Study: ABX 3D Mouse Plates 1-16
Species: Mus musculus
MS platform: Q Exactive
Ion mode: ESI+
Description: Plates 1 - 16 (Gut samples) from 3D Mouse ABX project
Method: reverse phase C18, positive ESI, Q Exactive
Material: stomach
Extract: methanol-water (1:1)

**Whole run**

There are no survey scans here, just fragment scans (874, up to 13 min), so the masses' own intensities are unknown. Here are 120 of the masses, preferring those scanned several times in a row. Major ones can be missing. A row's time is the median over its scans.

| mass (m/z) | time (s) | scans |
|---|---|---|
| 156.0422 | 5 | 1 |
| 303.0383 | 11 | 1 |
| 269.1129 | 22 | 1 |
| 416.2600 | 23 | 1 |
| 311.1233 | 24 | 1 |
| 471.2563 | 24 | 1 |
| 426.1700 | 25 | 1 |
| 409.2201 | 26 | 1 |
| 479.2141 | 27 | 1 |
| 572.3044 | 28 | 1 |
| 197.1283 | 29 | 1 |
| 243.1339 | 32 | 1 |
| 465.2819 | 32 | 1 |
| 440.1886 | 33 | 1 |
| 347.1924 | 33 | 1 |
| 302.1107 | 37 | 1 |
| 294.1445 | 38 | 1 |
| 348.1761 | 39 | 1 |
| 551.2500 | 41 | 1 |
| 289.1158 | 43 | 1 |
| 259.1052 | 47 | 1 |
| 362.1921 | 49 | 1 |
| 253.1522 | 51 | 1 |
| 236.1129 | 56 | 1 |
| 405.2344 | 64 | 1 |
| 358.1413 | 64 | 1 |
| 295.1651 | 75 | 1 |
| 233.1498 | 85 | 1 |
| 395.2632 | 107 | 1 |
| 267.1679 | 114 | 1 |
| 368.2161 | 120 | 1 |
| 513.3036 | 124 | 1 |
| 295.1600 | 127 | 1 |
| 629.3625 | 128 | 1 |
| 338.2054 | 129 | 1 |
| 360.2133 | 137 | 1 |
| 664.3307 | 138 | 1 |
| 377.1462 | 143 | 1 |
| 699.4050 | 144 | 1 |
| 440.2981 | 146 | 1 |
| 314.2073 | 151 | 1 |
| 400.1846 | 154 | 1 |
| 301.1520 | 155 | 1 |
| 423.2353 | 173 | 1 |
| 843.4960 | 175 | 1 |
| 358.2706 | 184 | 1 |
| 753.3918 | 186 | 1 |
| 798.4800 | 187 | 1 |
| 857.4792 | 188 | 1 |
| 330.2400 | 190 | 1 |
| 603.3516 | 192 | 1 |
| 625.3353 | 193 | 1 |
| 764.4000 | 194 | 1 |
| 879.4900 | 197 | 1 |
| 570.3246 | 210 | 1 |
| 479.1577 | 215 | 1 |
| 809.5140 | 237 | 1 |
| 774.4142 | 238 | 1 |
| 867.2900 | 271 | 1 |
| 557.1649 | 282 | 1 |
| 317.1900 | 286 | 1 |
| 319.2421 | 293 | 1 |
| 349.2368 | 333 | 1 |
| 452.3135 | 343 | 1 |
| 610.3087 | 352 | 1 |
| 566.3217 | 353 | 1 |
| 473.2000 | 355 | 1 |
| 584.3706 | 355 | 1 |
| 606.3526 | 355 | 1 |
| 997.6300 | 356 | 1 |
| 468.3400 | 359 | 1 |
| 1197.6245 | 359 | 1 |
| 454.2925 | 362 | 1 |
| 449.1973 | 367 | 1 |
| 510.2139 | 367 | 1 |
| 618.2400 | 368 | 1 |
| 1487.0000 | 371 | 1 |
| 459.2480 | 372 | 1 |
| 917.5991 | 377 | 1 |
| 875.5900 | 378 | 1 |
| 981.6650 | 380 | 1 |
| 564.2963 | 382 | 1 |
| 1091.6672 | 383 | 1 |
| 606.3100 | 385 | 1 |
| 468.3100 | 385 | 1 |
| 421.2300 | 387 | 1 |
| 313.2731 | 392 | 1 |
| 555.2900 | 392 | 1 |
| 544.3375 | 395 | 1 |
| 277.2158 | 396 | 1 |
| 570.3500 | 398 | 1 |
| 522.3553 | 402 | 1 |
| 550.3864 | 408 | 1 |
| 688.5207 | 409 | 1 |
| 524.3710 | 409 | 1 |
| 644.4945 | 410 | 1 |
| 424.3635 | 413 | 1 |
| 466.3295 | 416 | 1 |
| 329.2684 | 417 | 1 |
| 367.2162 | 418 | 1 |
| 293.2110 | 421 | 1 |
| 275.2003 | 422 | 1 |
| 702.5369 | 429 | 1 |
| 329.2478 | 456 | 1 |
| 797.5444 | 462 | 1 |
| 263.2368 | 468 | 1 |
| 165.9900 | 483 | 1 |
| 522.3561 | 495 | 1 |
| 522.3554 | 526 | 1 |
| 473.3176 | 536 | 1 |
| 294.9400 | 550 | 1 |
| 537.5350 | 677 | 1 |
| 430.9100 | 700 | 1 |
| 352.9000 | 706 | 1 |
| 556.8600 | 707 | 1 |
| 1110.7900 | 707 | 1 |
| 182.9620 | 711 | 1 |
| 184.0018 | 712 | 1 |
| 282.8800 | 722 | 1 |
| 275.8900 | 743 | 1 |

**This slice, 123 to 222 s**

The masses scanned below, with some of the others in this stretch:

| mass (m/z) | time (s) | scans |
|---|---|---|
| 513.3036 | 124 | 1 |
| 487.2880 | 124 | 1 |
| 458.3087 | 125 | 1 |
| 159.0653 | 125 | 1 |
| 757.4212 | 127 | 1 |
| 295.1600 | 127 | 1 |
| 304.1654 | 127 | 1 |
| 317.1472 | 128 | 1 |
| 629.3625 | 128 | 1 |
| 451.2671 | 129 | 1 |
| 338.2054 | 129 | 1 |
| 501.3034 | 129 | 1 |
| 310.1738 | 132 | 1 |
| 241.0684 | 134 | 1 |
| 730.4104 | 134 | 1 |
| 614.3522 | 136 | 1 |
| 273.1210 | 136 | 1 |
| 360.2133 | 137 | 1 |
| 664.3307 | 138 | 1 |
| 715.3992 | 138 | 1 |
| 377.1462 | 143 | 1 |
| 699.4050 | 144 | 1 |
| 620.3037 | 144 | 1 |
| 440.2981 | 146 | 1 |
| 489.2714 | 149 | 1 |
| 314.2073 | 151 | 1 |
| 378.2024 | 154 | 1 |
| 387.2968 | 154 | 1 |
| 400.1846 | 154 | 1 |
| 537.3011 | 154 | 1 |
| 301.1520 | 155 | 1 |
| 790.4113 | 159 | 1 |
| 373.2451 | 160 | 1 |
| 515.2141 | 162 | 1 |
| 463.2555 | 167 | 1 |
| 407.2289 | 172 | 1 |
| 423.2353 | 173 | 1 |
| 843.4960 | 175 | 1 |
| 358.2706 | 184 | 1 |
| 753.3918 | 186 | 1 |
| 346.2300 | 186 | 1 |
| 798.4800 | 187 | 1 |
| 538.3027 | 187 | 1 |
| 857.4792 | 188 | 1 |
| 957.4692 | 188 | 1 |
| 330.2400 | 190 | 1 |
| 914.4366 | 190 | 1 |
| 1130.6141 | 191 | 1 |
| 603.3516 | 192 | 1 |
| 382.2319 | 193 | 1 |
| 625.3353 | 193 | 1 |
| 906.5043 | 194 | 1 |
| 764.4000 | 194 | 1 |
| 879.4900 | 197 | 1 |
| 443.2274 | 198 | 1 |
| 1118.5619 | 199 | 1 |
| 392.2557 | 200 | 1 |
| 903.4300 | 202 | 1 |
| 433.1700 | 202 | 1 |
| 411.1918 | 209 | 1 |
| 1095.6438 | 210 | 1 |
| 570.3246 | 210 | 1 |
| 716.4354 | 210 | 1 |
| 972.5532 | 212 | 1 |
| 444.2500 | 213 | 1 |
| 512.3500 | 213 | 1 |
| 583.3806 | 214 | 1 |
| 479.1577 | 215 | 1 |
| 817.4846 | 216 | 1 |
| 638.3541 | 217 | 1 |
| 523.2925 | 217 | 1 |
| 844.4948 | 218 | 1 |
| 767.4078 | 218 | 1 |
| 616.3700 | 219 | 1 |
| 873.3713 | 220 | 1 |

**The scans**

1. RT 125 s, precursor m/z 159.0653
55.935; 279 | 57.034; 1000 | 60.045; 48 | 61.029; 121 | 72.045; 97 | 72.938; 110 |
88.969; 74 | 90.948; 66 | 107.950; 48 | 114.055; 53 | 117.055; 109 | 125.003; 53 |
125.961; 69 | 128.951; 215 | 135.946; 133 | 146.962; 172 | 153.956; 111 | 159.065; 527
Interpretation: Best ion formula, uncertain: C7H11O4+.
Fragment ions: 57.034: C3H5O+; 61.029: C2H5O2+; 117.055: C5H9O3+; 159.065: precursor
Possible structures (probability): Glyceryl diacetate, CC(=O)OCC(CO)OC(C)=O as [M+H-H2O]+ 0.28; (3-acetyloxy-2-hydroxypropyl) acetate, CC(=O)OCC(O)COC(C)=O as [M+H-H2O]+ 0.06; 2-acetyloxyprop-1-enyl acetate, CC(=O)OC=C(C)OC(C)=O as [M+H]+ 0.03; something else 0.63

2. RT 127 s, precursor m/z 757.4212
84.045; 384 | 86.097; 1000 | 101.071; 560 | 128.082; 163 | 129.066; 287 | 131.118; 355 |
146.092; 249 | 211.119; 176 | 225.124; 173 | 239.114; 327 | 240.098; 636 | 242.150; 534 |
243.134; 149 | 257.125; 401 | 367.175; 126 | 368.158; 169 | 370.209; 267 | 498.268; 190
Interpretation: Fragments with one fitting formula: 146.092 C5H12N3O2+, 131.118 C6H15N2O+, 129.066 C5H9N2O2+, 128.082 C5H10N3O+, 101.071 C4H9N2O+, 86.097 C5H12N+, 84.045 C4H6NO+.

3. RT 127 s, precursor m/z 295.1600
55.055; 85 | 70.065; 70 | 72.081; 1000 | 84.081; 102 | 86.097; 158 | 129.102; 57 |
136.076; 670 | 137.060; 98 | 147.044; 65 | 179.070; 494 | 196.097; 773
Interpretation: Fragments with one fitting formula: 136.076 C8H10NO+, 129.102 C6H13N2O+, 86.097 C5H12N+, 84.081 C5H10N+, 72.081 C4H10N+, 70.065 C4H8N+, 55.055 C4H7+.

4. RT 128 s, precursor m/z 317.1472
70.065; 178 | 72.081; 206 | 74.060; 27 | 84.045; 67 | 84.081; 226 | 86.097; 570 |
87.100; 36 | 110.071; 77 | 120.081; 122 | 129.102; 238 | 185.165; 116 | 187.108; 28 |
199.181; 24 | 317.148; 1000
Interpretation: Best ion formula, uncertain: C15H22N2NaO4+. Another ion of the same compound would help confirm this.
Fragment ions: 70.065: C4H8N+; 72.081: C4H10N+; 74.060: C3H8NO+; 84.045: C4H6NO+; 84.081: C5H10N+; 86.097: C5H12N+; 120.081: C8H10N+; 129.102: C6H13N2O+; 187.108: C8H15N2O3+; 317.148: precursor

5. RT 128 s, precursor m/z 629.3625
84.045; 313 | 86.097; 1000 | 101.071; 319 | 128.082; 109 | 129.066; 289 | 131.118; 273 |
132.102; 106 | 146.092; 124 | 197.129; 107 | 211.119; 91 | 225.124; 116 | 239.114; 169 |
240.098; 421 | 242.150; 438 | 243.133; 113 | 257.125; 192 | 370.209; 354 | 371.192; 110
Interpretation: Ion C27H49N8O9+, likely [M+H]+ of C27H48N8O9; structure open. Class: Polypeptides.
Fragment ions: 84.045: C4H6NO+; 86.097: C5H12N+; 101.071: C4H9N2O+; 128.082: C5H10N3O+; 129.066: C5H9N2O2+; 131.118: C6H15N2O+; 132.102: C6H14NO2+; 146.092: C5H12N3O2+; 197.129: C10H17N2O2+; 211.119: C9H15N4O2+; 225.124: C11H17N2O3+; 239.114: C10H15N4O3+; 240.098: C10H14N3O4+; 242.150: C11H20N3O3+; 243.133: C11H19N2O4+; 257.125: C10H17N4O4+

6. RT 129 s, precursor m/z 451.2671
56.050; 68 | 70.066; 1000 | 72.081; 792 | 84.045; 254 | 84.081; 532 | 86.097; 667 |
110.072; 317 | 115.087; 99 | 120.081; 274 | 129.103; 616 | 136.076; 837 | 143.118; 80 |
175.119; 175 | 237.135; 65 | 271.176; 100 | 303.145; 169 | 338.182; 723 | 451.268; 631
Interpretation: Tentatively tyrosylisoleucylarginine, CCC(C)C(NC(=O)C(N)Cc1ccc(O)cc1)C(=O)NC(CCCN=C(N)N)C(=O)O or a related isomer (C21H34N6O5, [M+H]+). Class: Polypeptides.
Fragment ions: 56.050: C3H6N+; 70.066: C4H8N+; 72.081: C4H10N+; 84.045: C4H6NO+; 84.081: C5H10N+; 86.097: C5H12N+; 110.072: C5H8N3+; 115.087: C5H11N2O+; 120.081: C8H10N+; 129.103: C6H13N2O+; 136.076: C8H10NO+; 143.118: C7H15N2O+; 175.119: C6H15N4O2+; 237.135: C11H17N4O2+; 271.176: C12H23N4O3+; 303.145: C15H19N4O3+; 338.182: C15H24N5O4+; 451.268: precursor

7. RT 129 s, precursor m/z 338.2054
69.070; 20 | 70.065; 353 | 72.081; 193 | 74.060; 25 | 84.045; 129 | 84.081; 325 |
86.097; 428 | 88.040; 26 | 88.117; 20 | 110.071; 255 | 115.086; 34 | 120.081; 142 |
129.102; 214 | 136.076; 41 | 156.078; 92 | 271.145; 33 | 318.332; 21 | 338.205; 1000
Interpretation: Ion C15H29N3NaO4+, likely [M+Na]+ of C15H29N3O4; structure open. Another ion of the same compound would help confirm this.
Fragment ions: 69.070: C5H9+; 70.065: C4H8N+; 72.081: C4H10N+; 74.060: C3H8NO+; 84.045: C4H6NO+; 84.081: C5H10N+; 86.097: C5H12N+; 88.040: C3H6NO2+; 110.071: C5H8N3+; 115.086: C5H11N2O+; 120.081: C8H10N+; 129.102: C6H13N2O+; 136.076: C8H10NO+; 338.205: precursor

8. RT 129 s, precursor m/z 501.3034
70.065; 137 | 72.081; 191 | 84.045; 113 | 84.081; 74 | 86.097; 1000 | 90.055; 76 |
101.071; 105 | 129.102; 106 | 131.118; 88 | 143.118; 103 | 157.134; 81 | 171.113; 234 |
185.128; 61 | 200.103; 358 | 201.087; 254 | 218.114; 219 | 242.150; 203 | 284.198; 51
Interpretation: Ion C22H41N6O7+, likely [M+H]+ of C22H40N6O7; structure open.
Fragment ions: 70.065: C4H8N+; 72.081: C4H10N+; 84.045: C4H6NO+; 84.081: C5H10N+; 86.097: C5H12N+; 90.055: C3H8NO2+; 101.071: C4H9N2O+; 129.102: C6H13N2O+; 131.118: C6H15N2O+; 143.118: C7H15N2O+; 157.134: C8H17N2O+; 171.113: C8H15N2O2+; 185.128: C9H17N2O2+; 200.103: C8H14N3O3+; 201.087: C8H13N2O4+; 218.114: C8H16N3O4+; 242.150: C11H20N3O3+; 284.198: C14H26N3O3+

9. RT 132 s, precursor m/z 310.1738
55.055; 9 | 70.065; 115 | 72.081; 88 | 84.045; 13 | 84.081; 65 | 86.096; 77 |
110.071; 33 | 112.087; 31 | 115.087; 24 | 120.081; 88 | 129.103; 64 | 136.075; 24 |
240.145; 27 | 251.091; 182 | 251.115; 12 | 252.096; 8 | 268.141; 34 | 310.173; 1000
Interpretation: Ion C13H25N3NaO4+, likely [M+Na]+ of C13H25N3O4; structure open. This scan alone may not settle the call.
Fragment ions: 55.055: C4H7+; 70.065: C4H8N+; 72.081: C4H10N+; 84.045: C4H6NO+; 84.081: C5H10N+; 86.096: C5H12N+; 110.071: C5H8N3+; 112.087: C5H10N3+; 115.087: C5H11N2O+; 120.081: C8H10N+; 129.103: C6H13N2O+; 136.075: C8H10NO+; 310.173: precursor

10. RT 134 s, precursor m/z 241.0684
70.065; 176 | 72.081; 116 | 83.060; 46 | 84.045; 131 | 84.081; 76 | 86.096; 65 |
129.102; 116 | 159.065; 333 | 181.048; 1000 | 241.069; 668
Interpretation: Neutral losses: C2H4O2 to 181.048. Fragments with one fitting formula: 84.045 C4H6NO+, 70.065 C4H8N+.

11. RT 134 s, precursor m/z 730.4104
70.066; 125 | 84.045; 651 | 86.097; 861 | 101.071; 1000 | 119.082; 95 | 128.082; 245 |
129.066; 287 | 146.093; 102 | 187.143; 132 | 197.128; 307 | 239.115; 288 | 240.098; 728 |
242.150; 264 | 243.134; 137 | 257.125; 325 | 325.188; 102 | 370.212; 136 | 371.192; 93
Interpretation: Fragments with one fitting formula: 146.093 C5H12N3O2+, 129.066 C5H9N2O2+, 128.082 C5H10N3O+, 119.082 C4H11N2O2+, 101.071 C4H9N2O+, 86.097 C5H12N+, 84.045 C4H6NO+, 70.066 C4H8N+.

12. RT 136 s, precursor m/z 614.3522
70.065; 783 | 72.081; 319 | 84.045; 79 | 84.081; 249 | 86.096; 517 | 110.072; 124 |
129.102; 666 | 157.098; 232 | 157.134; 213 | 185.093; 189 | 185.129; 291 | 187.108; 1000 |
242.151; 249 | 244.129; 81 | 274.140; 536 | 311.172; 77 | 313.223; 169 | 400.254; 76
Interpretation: Ion C27H48N7O9+, likely [M+H]+ of C27H47N7O9; structure open.
Fragment ions: 70.065: C4H8N+; 72.081: C4H10N+; 84.045: C4H6NO+; 84.081: C5H10N+; 86.096: C5H12N+; 110.072: C5H8N3+; 129.102: C6H13N2O+; 157.098: C7H13N2O2+; 157.134: C8H17N2O+; 185.093: C8H13N2O3+; 185.129: C9H17N2O2+; 187.108: C8H15N2O3+; 242.151: C11H20N3O3+; 244.129: C10H18N3O4+; 274.140: C11H20N3O5+; 311.172: C14H23N4O4+; 313.223: C15H29N4O3+
Possible structures for C27H47N7O9 [M+H]+ (probability): CC(C)CC(N)C(=O)NC(C)C(=O)NCC(=O)NC(C(=O)NC(CO)C(=O)N1CCCC1C(=O)NC(C)C(=O)O)C(C)C (in silico) 0.11; something else 0.89

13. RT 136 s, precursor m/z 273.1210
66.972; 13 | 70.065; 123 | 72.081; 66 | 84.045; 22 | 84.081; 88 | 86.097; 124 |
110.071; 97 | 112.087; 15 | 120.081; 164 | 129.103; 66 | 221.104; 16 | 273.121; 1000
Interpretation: Tentatively COC(=O)C(Cc1ccccc1)NC(=O)C(C)N or a related isomer (C13H18N2O3, [M+Na]+). Another ion of the same compound would help confirm this.
Fragment ions: 70.065: C4H8N+; 72.081: C4H10N+; 84.045: C4H6NO+; 84.081: C5H10N+; 86.097: C5H12N+; 120.081: C8H10N+; 129.103: C6H13N2O+; 273.121: precursor

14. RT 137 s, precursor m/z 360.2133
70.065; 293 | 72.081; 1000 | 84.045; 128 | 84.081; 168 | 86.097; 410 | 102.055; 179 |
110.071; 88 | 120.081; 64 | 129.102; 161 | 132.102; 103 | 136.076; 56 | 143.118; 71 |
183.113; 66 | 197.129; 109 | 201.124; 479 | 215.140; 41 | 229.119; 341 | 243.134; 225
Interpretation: Ion C16H30N3O6+, likely [M+H]+ of C16H29N3O6; structure open.
Fragment ions: 70.065: C4H8N+; 72.081: C4H10N+; 84.045: C4H6NO+; 84.081: C5H10N+; 86.097: C5H12N+; 102.055: C4H8NO2+; 110.071: C5H8N3+; 120.081: C8H10N+; 129.102: C6H13N2O+; 132.102: C6H14NO2+; 136.076: C8H10NO+; 143.118: C7H15N2O+; 183.113: C9H15N2O2+; 197.129: C10H17N2O2+; 201.124: C9H17N2O3+; 215.140: C10H19N2O3+; 229.119: C10H17N2O4+; 243.134: C11H19N2O4+
Possible structures for C16H29N3O6 [M+H]+ (probability): Val-Glu-Ile, CCC(C)C(NC(=O)C(CCC(=O)O)NC(=O)C(N)C(C)C)C(=O)O 0.07; Glu-Val-Ile, CCC(C)C(NC(=O)C(NC(=O)C(N)CCC(=O)O)C(C)C)C(=O)O 0.03; something else 0.90

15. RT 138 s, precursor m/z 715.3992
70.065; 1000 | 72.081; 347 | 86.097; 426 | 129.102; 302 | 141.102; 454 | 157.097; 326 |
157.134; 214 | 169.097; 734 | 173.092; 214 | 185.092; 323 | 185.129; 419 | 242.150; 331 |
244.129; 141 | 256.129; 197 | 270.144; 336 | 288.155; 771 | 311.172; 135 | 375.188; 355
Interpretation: Best ion formula, uncertain: C31H55N8O11+.
Fragment ions: 70.065: C4H8N+; 72.081: C4H10N+; 86.097: C5H12N+; 129.102: C6H13N2O+; 141.102: C7H13N2O+; 157.097: C7H13N2O2+; 157.134: C8H17N2O+; 169.097: C8H13N2O2+; 173.092: C7H13N2O3+; 185.092: C8H13N2O3+; 185.129: C9H17N2O2+; 242.150: C11H20N3O3+; 244.129: C10H18N3O4+; 256.129: C11H18N3O4+; 270.144: C12H20N3O4+; 288.155: C12H22N3O5+
Possible structures for C31H54N8O11 [M+H]+ (probability): CC(C)CC(N)C(=O)NC(C)C(=O)NCC(=O)NC(C(=O)NC(CO)C(=O)N1CCCC1C(=O)NC(C)C(=O)NC(C(=O)O)C(C)O)C(C)C (in silico) 0.12; something else 0.88

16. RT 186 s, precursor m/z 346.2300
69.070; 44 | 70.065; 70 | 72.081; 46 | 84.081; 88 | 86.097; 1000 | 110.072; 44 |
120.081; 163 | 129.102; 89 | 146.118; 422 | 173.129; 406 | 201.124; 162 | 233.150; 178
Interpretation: Fragments with one fitting formula: 146.118 C7H16NO2+, 129.102 C6H13N2O+, 120.081 C8H10N+, 86.097 C5H12N+, 84.081 C5H10N+, 70.065 C4H8N+.

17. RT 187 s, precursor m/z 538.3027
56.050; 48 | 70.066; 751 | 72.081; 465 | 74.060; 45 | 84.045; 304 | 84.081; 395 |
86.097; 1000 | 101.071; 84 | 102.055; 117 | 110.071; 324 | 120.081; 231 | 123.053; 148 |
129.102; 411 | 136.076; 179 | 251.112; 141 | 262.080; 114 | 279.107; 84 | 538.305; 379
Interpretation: Fragments with one fitting formula: 136.076 C8H10NO+, 129.102 C6H13N2O+, 120.081 C8H10N+, 110.071 C5H8N3+, 102.055 C4H8NO2+, 101.071 C4H9N2O+, 86.097 C5H12N+, 84.081 C5H10N+, 84.045 C4H6NO+, 72.081 C4H10N+, 70.066 C4H8N+.

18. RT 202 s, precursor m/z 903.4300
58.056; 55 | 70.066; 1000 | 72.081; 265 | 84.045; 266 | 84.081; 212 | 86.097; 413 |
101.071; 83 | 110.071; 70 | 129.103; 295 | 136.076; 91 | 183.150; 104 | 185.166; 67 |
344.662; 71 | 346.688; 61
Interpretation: Fragments with one fitting formula: 136.076 C8H10NO+, 129.103 C6H13N2O+, 110.071 C5H8N3+, 101.071 C4H9N2O+, 86.097 C5H12N+, 84.081 C5H10N+, 84.045 C4H6NO+, 72.081 C4H10N+, 70.066 C4H8N+.

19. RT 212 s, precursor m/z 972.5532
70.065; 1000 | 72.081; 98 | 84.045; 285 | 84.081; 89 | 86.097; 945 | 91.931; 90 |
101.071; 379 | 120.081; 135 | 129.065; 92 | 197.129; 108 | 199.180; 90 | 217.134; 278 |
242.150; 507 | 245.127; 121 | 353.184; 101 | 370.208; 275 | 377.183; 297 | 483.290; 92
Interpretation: Best ion formula, uncertain: C46H74N11O12+.
Fragment ions: 70.065: C4H8N+; 72.081: C4H10N+; 84.045: C4H6NO+; 84.081: C5H10N+; 86.097: C5H12N+; 101.071: C4H9N2O+; 120.081: C8H10N+; 197.129: C10H17N2O2+; 199.180: C11H23N2O+; 217.134: C13H17N2O+; 242.150: C11H20N3O3+; 245.127: C12H15N5O+•; 353.184: C17H21N8O+

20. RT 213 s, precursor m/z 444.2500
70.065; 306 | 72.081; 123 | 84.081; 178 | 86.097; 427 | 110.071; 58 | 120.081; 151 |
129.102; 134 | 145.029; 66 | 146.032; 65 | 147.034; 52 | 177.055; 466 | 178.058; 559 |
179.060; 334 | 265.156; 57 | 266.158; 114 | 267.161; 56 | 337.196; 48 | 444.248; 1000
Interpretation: Tentative formulas, best first: C24H34N3O5+, score 0.09. Fragments with one fitting formula: 129.102 C6H13N2O+, 120.081 C8H10N+, 110.071 C5H8N3+, 86.097 C5H12N+, 84.081 C5H10N+, 72.081 C4H10N+, 70.065 C4H8N+.

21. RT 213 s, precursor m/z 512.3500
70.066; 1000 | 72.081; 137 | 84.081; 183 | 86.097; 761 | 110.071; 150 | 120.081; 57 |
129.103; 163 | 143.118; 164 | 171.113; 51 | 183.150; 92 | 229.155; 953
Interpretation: Fragments with one fitting formula: 171.113 C8H15N2O2+, 143.118 C7H15N2O+, 129.103 C6H13N2O+, 120.081 C8H10N+, 110.071 C5H8N3+, 86.097 C5H12N+, 84.081 C5H10N+, 72.081 C4H10N+, 70.066 C4H8N+.

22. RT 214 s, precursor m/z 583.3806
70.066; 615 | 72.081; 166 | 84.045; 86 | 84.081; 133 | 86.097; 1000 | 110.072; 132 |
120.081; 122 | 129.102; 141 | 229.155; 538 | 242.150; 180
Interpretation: Best ion formula, uncertain: C28H51N6O7+.
Fragment ions: 70.066: C4H8N+; 72.081: C4H10N+; 84.045: C4H6NO+; 84.081: C5H10N+; 86.097: C5H12N+; 110.072: C5H8N3+; 120.081: C8H10N+; 129.102: C6H13N2O+; 229.155: C11H21N2O3+; 242.150: C11H20N3O3+

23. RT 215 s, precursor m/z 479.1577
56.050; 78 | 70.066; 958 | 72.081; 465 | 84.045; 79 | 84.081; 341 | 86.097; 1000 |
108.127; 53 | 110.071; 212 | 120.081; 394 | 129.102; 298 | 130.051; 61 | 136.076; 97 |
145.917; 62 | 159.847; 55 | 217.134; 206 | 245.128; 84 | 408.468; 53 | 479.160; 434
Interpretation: Likely Diferuloyl putrescine, COc1cc(C=CC(=O)NCCCCNC(=O)C=Cc2ccc(O)c(OC)c2)ccc1O (C24H28N2O6, [M+K]+). Another ion of the same compound would help confirm this.
Fragment ions: 56.050: C3H6N+; 70.066: C4H8N+; 72.081: C4H10N+; 84.045: C4H6NO+; 84.081: C5H10N+; 86.097: C5H12N+; 120.081: C8H10N+; 129.102: C6H13N2O+; 130.051: C5H8NO3+; 136.076: C8H10NO+; 217.134: C13H17N2O+; 245.128: C14H17N2O2+; 479.160: precursor

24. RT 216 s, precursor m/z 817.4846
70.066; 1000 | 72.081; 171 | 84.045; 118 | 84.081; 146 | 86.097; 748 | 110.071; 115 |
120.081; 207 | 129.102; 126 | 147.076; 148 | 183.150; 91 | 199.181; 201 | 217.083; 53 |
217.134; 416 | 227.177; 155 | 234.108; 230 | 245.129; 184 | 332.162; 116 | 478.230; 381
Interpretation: Best ion formula, uncertain: C40H65N8O10+.
Fragment ions: 70.066: C4H8N+; 72.081: C4H10N+; 84.045: C4H6NO+; 84.081: C5H10N+; 86.097: C5H12N+; 110.071: C5H8N3+; 120.081: C8H10N+; 129.102: C6H13N2O+; 147.076: C5H11N2O3+; 183.150: C10H19N2O+; 199.181: C11H23N2O+; 217.083: C9H9N6O+; 217.134: C13H17N2O+; 227.177: C12H23N2O2+; 234.108: C8H16N3O5+; 245.129: C14H17N2O2+; 478.230: C22H32N5O7+

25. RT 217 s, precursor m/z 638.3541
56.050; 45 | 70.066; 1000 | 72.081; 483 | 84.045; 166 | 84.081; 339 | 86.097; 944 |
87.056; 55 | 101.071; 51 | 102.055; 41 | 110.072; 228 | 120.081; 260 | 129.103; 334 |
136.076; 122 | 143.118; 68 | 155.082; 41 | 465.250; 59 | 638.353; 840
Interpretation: Best ion formula, uncertain: C32H49N5NaO7+. Another ion of the same compound would help confirm this.
Fragment ions: 56.050: C3H6N+; 70.066: C4H8N+; 72.081: C4H10N+; 84.045: C4H6NO+; 84.081: C5H10N+; 86.097: C5H12N+; 87.056: C3H7N2O+; 101.071: C4H9N2O+; 102.055: C4H8NO2+; 110.072: C5H8N3+; 120.081: C8H10N+; 129.103: C6H13N2O+; 136.076: C8H10NO+; 143.118: C7H15N2O+; 155.082: C7H11N2O2+; 638.353: precursor

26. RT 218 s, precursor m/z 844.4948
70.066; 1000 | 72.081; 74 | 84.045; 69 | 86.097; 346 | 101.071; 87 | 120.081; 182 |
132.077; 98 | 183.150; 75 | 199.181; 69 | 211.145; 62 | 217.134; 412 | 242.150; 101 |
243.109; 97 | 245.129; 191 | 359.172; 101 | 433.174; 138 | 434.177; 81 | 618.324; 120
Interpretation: Best ion formula, uncertain: C41H66N9O10+.
Fragment ions: 70.066: C4H8N+; 72.081: C4H10N+; 84.045: C4H6NO+; 86.097: C5H12N+; 101.071: C4H9N2O+; 120.081: C8H10N+; 132.077: C4H10N3O2+; 183.150: C10H19N2O+; 199.181: C11H23N2O+; 211.145: C11H19N2O2+; 217.134: C13H17N2O+; 242.150: C11H20N3O3+; 243.109: C9H15N4O4+; 245.129: C14H17N2O2+; 433.174: C21H21N8O3+

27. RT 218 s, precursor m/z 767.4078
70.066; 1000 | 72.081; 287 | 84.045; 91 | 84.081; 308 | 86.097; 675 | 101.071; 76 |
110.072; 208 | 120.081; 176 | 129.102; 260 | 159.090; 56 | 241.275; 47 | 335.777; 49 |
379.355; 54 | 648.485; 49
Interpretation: Best ion formula, uncertain: C36H56N8NaO9+. Another ion of the same compound would help confirm this.
Fragment ions: 70.066: C4H8N+; 72.081: C4H10N+; 84.045: C4H6NO+; 84.081: C5H10N+; 86.097: C5H12N+; 101.071: C4H9N2O+; 110.072: C5H8N3+; 120.081: C8H10N+; 129.102: C6H13N2O+; 159.090: C8H12N2Na+

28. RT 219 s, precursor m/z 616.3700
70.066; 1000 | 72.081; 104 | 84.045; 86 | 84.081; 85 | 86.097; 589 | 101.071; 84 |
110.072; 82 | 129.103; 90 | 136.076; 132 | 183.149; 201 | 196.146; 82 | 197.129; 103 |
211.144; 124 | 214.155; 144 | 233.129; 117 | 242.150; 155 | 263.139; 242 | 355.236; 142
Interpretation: Ion C32H50N5O7+, likely [M+H]+ of C32H49N5O7; structure open. Class: Polypeptides.
Fragment ions: 70.066: C4H8N+; 72.081: C4H10N+; 84.045: C4H6NO+; 84.081: C5H10N+; 86.097: C5H12N+; 101.071: C4H9N2O+; 110.072: C5H8N3+; 129.103: C6H13N2O+; 136.076: C8H10NO+; 183.149: C10H19N2O+; 197.129: C10H17N2O2+; 211.144: C11H19N2O2+; 214.155: C10H20N3O2+; 233.129: C13H17N2O2+; 242.150: C11H20N3O3+; 263.139: C14H19N2O3+

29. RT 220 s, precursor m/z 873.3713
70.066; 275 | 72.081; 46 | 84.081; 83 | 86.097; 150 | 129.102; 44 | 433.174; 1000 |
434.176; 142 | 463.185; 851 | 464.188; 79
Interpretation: Fragments with one fitting formula: 86.097 C5H12N+, 84.081 C5H10N+, 70.066 C4H8N+.

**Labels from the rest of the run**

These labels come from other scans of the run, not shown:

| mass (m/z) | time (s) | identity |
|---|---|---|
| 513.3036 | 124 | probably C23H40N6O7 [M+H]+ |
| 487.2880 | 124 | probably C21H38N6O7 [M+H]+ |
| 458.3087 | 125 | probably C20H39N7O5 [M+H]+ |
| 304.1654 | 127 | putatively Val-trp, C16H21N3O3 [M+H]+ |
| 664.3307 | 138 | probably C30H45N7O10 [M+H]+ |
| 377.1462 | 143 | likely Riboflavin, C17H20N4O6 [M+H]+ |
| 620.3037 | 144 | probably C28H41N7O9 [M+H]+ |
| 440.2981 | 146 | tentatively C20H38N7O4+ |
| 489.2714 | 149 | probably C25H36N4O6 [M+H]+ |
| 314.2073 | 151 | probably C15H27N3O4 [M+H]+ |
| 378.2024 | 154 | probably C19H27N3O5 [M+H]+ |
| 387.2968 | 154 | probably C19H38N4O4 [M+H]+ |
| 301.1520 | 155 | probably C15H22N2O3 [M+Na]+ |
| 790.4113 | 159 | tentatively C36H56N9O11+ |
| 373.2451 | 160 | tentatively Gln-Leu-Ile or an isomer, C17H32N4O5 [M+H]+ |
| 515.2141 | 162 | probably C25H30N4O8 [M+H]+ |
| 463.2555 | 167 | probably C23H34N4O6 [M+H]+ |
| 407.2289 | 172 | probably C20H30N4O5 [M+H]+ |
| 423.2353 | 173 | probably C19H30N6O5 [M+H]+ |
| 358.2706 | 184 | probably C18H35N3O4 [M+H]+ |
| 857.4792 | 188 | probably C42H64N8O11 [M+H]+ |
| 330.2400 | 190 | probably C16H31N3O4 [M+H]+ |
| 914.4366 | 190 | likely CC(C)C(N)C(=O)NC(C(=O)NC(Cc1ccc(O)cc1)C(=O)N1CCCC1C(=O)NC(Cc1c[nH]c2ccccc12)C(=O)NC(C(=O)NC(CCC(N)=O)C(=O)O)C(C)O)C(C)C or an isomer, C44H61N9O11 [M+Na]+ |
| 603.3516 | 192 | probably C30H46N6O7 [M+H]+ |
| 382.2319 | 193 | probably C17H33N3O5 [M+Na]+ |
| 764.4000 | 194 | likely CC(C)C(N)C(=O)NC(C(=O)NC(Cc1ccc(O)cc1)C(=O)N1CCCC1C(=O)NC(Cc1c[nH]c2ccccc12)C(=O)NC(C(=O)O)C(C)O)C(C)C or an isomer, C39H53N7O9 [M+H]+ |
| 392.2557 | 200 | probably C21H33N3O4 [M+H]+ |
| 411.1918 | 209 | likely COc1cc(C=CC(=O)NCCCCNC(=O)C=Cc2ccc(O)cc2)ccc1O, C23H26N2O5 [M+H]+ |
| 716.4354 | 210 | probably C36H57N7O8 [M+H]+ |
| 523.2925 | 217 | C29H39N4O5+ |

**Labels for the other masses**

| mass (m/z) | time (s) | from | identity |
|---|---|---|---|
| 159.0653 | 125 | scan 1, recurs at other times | tentatively C7H11O4+ (perhaps background, or a peak's tail) |
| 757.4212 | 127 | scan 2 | unknown |
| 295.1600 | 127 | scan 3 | unknown |
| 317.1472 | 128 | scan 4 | tentatively C15H22N2NaO4+ |
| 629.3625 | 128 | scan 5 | probably C27H48N8O9 [M+H]+ |
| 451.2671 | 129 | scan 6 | tentatively tyrosylisoleucylarginine or an isomer, C21H34N6O5 [M+H]+ |
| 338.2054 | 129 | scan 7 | probably C15H29N3O4 [M+Na]+ |
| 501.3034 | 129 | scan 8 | probably C22H40N6O7 [M+H]+ |
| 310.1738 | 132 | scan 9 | probably C13H25N3O4 [M+Na]+ |
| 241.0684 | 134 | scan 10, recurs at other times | unknown (perhaps background, or a peak's tail) |
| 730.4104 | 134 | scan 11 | unknown |
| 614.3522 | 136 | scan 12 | probably C27H47N7O9 [M+H]+ |
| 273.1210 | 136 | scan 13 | tentatively COC(=O)C(Cc1ccccc1)NC(=O)C(C)N or an isomer, C13H18N2O3 [M+Na]+ |
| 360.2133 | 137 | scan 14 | probably C16H29N3O6 [M+H]+ |
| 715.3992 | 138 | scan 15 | tentatively C31H55N8O11+ |
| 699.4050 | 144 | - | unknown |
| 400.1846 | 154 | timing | probably [M+Na]+ of the molecule that gives 378.2024 (C19H27N3O5) |
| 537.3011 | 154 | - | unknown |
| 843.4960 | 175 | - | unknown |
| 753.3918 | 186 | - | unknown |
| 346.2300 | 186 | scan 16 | unknown |
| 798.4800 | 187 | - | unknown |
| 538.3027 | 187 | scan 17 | unknown |
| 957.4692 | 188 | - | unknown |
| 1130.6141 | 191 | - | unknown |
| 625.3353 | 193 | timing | probably [M+Na]+ of the molecule that gives 603.3516 (C30H46N6O7) |
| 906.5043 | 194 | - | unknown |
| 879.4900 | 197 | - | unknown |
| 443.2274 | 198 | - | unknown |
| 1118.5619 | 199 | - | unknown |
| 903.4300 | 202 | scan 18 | unknown |
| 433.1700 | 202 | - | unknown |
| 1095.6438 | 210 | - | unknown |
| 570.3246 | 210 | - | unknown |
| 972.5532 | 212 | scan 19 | tentatively C46H74N11O12+ |
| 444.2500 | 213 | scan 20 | unknown |
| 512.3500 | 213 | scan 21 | unknown |
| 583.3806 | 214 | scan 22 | tentatively C28H51N6O7+ |
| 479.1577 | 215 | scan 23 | likely Diferuloyl putrescine, C24H28N2O6 [M+K]+ |
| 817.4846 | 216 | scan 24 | tentatively C40H65N8O10+ |
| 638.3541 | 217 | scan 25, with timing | probably [M+Na]+ of the molecule that gives 616.3700 (C32H49N5O7) |
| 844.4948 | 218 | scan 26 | tentatively C41H66N9O10+ |
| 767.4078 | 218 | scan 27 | tentatively C36H56N8NaO9+ |
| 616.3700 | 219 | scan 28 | probably C32H49N5O7 [M+H]+ |
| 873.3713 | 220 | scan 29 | unknown |

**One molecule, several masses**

- At 154 s, 2 masses probably come from one molecule, C19H27N3O5: 378.2024 [M+H]+ and 400.1846 [M+Na]+.
- At 192 s, 2 masses probably come from one molecule, C30H46N6O7: 603.3516 [M+H]+ and 625.3353 [M+Na]+.
- At 219 s, 2 masses probably come from one molecule, C32H49N5O7: 616.3700 [M+H]+ and 638.3541 [M+Na]+.